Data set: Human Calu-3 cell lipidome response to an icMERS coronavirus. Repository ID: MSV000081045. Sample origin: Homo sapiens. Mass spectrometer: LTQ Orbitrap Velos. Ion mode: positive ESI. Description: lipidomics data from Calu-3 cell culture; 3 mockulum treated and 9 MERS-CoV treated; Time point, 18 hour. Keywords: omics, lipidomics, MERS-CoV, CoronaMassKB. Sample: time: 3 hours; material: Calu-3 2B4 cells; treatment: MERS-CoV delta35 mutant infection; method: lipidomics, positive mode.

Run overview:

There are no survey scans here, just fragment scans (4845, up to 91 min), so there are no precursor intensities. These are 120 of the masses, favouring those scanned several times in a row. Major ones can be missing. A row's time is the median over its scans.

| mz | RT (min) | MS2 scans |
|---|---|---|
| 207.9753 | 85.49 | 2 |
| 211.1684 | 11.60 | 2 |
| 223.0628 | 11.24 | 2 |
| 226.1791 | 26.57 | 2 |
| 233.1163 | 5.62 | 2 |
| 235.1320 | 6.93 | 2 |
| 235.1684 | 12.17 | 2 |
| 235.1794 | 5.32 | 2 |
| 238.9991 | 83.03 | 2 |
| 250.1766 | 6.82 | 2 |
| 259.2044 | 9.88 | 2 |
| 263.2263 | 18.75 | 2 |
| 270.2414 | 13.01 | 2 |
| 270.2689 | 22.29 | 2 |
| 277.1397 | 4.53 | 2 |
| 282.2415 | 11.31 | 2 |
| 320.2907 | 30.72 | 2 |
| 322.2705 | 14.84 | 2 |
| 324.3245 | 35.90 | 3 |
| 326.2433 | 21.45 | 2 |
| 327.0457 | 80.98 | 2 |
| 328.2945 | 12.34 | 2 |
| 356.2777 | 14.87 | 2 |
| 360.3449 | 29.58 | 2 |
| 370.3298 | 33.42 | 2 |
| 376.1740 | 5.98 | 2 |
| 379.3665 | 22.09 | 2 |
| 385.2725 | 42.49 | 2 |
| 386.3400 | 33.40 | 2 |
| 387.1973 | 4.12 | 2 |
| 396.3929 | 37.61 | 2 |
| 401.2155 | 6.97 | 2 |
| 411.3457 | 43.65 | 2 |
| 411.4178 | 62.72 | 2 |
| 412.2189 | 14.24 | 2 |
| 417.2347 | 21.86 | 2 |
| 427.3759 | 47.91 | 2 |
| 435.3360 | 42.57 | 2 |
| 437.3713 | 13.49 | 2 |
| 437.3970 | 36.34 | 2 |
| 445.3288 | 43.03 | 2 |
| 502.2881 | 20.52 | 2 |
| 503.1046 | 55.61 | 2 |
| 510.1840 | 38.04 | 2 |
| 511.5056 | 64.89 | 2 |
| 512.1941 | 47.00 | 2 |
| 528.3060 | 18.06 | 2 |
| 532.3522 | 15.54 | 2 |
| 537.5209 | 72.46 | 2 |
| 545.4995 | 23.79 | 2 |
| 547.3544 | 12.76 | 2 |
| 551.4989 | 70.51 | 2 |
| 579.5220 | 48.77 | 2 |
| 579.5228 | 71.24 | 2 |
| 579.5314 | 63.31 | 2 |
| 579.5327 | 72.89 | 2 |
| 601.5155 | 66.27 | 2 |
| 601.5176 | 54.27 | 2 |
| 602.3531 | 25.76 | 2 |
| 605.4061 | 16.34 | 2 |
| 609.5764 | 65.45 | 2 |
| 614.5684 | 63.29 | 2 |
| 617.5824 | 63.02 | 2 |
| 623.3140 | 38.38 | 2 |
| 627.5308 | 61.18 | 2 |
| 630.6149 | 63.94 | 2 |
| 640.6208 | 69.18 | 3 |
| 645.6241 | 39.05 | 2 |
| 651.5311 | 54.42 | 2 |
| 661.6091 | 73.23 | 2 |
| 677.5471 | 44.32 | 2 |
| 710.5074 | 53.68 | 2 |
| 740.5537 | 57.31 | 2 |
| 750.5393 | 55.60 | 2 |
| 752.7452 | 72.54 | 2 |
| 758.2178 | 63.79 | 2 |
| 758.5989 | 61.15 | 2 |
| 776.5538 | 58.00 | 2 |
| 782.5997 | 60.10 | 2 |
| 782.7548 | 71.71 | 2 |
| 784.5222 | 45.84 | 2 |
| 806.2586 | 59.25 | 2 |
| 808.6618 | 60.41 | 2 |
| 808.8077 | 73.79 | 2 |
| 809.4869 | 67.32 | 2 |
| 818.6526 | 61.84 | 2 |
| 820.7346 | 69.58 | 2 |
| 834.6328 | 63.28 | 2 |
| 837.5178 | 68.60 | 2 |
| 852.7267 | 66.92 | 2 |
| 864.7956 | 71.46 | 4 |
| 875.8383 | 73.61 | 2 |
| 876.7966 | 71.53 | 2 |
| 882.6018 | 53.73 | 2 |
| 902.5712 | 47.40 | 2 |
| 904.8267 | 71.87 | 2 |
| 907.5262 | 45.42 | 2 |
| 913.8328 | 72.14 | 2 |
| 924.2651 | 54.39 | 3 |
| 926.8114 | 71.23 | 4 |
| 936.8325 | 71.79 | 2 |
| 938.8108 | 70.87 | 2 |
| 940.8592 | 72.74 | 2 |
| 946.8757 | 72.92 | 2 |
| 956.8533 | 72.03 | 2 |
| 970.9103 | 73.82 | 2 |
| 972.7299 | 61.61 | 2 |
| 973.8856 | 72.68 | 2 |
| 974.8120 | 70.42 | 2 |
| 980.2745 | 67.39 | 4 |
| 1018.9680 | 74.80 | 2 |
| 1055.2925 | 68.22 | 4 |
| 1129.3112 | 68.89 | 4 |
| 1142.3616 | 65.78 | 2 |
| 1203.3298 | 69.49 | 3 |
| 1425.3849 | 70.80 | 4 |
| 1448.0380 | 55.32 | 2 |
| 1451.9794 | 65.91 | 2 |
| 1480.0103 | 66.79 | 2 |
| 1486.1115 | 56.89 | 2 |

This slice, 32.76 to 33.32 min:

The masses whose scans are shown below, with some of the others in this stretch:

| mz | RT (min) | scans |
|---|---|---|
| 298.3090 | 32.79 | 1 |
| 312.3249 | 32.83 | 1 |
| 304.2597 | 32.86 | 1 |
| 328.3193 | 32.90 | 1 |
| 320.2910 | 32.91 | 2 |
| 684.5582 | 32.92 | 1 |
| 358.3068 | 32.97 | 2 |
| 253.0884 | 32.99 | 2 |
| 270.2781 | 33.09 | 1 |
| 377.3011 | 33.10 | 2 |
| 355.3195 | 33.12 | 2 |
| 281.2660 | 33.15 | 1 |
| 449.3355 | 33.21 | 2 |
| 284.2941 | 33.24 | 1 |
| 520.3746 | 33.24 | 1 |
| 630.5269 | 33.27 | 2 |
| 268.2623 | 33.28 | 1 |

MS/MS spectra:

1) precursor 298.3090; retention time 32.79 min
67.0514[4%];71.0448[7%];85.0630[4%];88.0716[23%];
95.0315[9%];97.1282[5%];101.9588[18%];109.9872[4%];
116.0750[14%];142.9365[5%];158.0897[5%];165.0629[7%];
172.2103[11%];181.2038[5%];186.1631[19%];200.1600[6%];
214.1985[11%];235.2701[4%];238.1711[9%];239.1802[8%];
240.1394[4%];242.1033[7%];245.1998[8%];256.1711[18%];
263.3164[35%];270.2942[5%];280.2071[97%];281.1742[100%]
Best ion formula, uncertain: C19H40NO+.

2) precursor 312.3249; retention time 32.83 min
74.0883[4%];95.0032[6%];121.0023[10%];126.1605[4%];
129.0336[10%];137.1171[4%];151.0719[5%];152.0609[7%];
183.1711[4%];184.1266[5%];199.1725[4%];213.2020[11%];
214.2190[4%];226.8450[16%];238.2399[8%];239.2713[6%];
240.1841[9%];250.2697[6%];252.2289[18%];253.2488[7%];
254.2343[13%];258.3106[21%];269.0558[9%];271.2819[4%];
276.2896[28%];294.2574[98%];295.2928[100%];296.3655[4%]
Best ion formula, uncertain: C20H42NO+. A better scan would help confirm this.

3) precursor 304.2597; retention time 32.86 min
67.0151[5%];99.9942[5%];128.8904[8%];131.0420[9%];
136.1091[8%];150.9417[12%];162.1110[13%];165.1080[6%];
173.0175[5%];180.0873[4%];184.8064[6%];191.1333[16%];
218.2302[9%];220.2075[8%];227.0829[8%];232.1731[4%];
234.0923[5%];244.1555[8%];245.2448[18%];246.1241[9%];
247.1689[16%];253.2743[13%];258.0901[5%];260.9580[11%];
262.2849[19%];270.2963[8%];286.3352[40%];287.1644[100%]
Best ion formula, uncertain: C18H35NNaO+. Another ion of the same compound would help confirm this. Much of the strong signal is not assigned to this ion.

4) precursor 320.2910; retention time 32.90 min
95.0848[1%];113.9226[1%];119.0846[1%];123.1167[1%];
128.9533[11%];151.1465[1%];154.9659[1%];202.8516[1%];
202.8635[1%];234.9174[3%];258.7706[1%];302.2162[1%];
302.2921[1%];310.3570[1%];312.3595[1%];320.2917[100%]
Best ion formula, uncertain: C19H39NNaO+. Another ion of the same compound would help confirm this.

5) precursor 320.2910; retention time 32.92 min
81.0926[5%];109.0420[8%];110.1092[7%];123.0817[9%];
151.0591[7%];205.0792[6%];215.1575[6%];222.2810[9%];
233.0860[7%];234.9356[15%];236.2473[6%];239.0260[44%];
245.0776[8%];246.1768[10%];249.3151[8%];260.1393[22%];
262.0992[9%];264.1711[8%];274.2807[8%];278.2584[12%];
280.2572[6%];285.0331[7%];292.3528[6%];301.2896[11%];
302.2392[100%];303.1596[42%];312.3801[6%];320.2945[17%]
Best ion formula, uncertain: C19H39NNaO+. Another ion of the same compound would help confirm this. Much of the strong signal is not assigned to this ion.

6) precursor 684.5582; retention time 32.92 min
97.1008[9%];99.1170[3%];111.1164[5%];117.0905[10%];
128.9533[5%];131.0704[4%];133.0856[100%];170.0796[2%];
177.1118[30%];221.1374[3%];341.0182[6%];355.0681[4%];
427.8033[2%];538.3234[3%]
Tentatively CCCCCCCCCCCCCCCCCCOCCOCCOCCOCCOCCOCCOCCOCCOCCO or a related isomer (C36H74O10, [M+NH4]+). (p = 0.62).
Assigned peaks:
- 97.1008 C7H13+
- 111.1164 C8H15+
- 117.0905 C6H13O2+

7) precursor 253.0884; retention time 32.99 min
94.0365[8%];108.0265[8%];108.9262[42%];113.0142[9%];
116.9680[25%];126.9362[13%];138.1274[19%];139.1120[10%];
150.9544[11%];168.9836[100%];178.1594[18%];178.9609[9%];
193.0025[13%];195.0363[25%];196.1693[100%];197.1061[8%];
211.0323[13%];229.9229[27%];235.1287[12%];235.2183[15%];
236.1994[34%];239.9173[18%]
Small ions: 139.1120 C9H15O+.

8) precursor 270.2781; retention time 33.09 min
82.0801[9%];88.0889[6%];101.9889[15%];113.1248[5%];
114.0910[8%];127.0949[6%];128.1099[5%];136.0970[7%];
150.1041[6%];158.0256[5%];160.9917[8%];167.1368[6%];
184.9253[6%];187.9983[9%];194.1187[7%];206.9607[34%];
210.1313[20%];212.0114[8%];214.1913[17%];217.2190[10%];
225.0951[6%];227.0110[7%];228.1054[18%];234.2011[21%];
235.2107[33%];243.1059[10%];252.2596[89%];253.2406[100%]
Best ion formula, uncertain: C17H36NO+. Much of the strong signal is not assigned to this ion.

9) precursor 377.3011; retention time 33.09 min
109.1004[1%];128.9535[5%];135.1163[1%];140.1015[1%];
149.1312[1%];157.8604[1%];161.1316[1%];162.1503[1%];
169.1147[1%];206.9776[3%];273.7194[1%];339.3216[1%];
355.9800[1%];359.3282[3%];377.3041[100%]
Ion formula C22H42NaO3+; adduct and structure open. Another ion of the same compound would help confirm this.

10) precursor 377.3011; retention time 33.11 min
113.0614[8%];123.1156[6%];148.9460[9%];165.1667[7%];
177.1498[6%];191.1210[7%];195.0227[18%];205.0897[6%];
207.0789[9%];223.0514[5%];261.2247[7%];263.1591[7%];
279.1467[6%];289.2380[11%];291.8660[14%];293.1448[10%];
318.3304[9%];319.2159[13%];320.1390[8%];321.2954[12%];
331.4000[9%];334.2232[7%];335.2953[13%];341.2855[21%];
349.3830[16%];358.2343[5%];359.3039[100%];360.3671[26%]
Best ion formula, uncertain: C20H37N6O+. A better scan would help confirm this.

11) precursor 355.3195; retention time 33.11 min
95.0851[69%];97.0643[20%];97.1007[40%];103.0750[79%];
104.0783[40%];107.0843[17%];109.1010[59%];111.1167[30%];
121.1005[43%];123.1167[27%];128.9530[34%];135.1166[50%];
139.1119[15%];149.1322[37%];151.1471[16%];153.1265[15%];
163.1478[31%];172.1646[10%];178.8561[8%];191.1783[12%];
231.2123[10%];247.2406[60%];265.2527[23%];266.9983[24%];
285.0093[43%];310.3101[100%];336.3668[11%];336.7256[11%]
Ion formula C22H43O3+; adduct and structure open. (p = 0.96).
Assigned peaks:
- 95.0851 C7H11+
- 97.0643 C6H9O+
- 97.1007 C7H13+
- 103.0750 C5H11O2+
- 109.1010 C8H13+
- 111.1167 C8H15+
- 121.1005 C9H13+
- 123.1167 C9H15+
- 135.1166 C10H15+
- 139.1119 C9H15O+
- 149.1322 C11H17+
- 151.1471 C11H19+
- 153.1265 C10H17O+
- 163.1478 C12H19+
- 191.1783 C14H23+
- 265.2527 C18H33O+

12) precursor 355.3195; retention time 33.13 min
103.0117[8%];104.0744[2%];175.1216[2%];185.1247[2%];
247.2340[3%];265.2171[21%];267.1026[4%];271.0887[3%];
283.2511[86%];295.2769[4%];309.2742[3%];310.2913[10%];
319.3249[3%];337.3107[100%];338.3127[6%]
Best ion formula, uncertain: C22H43O3+.

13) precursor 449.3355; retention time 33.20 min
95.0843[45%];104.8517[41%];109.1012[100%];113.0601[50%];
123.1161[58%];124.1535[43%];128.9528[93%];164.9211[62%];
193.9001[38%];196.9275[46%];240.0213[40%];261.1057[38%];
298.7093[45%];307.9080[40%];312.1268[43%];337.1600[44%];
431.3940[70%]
Best ion formula, uncertain: C26H45N2O4+. A better scan would help confirm this.

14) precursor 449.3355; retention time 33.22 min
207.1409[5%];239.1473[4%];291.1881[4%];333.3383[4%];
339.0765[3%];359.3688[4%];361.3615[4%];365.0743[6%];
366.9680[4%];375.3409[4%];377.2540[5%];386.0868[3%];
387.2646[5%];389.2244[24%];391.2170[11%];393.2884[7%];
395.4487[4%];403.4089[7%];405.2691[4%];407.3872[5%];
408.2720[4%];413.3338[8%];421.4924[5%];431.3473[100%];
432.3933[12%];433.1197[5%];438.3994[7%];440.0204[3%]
Best ion formula, uncertain: C26H45N2O4+. A better scan would help confirm this. Much of the strong signal is not assigned to this ion.

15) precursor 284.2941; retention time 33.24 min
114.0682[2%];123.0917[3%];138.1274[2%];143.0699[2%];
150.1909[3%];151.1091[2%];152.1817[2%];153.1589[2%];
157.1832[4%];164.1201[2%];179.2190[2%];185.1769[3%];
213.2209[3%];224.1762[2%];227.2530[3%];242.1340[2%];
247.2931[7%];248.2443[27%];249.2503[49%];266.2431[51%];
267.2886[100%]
Best ion formula, uncertain: C18H38NO+. A better scan would help confirm this. Much of the strong signal is not assigned to this ion.

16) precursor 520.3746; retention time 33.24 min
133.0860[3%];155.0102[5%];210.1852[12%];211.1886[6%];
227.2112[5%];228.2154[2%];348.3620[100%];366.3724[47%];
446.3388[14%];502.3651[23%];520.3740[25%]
Likely the lipid LPC O-19:2 (C27H54NO6P, [M+H]+). (p = 0.80).
Assigned peaks:
- 155.0102 C3H8O5P+
- 210.1852 C13H24NO+
- 348.3620 C24H46N+
- 366.3724 C24H48NO+
- 446.3388 C24H49NO4P+
- 502.3651 C27H53NO5P+
- 520.3740 C27H55NO6P+ (precursor)

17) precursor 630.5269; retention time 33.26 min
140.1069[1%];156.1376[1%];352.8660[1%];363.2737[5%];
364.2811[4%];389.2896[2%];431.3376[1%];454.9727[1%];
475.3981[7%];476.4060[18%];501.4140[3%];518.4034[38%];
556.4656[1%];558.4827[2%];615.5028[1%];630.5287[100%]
Likely inorganic or metal-containing ion. A better scan would help confirm this. (p = 0.78)

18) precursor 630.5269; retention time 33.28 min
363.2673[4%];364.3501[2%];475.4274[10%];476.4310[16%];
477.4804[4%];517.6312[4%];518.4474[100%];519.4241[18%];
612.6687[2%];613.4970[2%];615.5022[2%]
Likely inorganic or metal-containing ion. A better scan would help confirm this. (p = 0.78)

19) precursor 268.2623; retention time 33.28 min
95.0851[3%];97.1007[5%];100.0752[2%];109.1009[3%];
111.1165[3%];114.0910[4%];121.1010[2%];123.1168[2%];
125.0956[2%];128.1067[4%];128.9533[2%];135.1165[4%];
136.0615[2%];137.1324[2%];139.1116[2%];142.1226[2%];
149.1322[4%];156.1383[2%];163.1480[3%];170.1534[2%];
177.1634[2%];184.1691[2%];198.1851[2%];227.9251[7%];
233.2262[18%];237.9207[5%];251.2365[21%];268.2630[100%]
Likely the lipid FA 17:1 amide (C17H33NO, [M+H]+). (p = 0.80).
Assigned peaks:
- 95.0851 C7H11+
- 97.1007 C7H13+
- 100.0752 C5H10NO+
- 109.1009 C8H13+
- 111.1165 C8H15+
- 114.0910 C6H12NO+
- 121.1010 C9H13+
- 123.1168 C9H15+
- 125.0956 C8H13O+
- 128.1067 C7H14NO+
- 135.1165 C10H15+
- 137.1324 C10H17+
- 139.1116 C9H15O+
- 142.1226 C8H16NO+
- 156.1383 C9H18NO+
- 170.1534 C10H20NO+
- 184.1691 C11H22NO+
- 198.1851 C12H24NO+
- 233.2262 C17H29+
- 251.2365 C17H31O+
- 268.2630 C17H34NO+ (precursor)

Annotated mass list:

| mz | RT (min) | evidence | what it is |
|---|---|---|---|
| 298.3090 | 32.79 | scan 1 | tentatively C19H40NO+ |
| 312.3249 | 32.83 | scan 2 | tentatively C20H42NO+ |
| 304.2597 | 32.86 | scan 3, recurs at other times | tentatively C18H35NNaO+ (the spectrum may be mixed) (perhaps background, or a peak's tail) |
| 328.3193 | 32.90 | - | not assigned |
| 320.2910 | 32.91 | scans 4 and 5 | tentatively C19H39NNaO+ |
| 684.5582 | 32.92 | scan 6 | tentatively CCCCCCCCCCCCCCCCCCOCCOCCOCCOCCOCCOCCOCCOCCOCCO or an isomer, C36H74O10 [M+NH4]+, usually a lab contaminant |
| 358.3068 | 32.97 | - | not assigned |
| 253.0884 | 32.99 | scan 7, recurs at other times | not assigned (perhaps background, or a peak's tail) |
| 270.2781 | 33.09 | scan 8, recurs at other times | tentatively C17H36NO+ (the spectrum may be mixed) (perhaps background, or a peak's tail) |
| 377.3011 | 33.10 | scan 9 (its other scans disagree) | probably C22H42NaO3+ |
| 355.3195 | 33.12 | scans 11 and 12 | C22H43O3+ |
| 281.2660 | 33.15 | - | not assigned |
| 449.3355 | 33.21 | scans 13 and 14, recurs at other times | tentatively C26H45N2O4+ (perhaps background, or a peak's tail) |
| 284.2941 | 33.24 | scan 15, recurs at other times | tentatively C18H38NO+ (the spectrum may be mixed) (perhaps background, or a peak's tail) |
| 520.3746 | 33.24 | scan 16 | likely LPC O-19:2, C27H54NO6P [M+H]+ |
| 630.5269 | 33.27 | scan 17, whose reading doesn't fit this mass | not assigned |
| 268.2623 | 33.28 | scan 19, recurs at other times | likely FA 17:1 amide, C17H33NO [M+H]+, usually a lab contaminant (perhaps background, or a peak's tail) |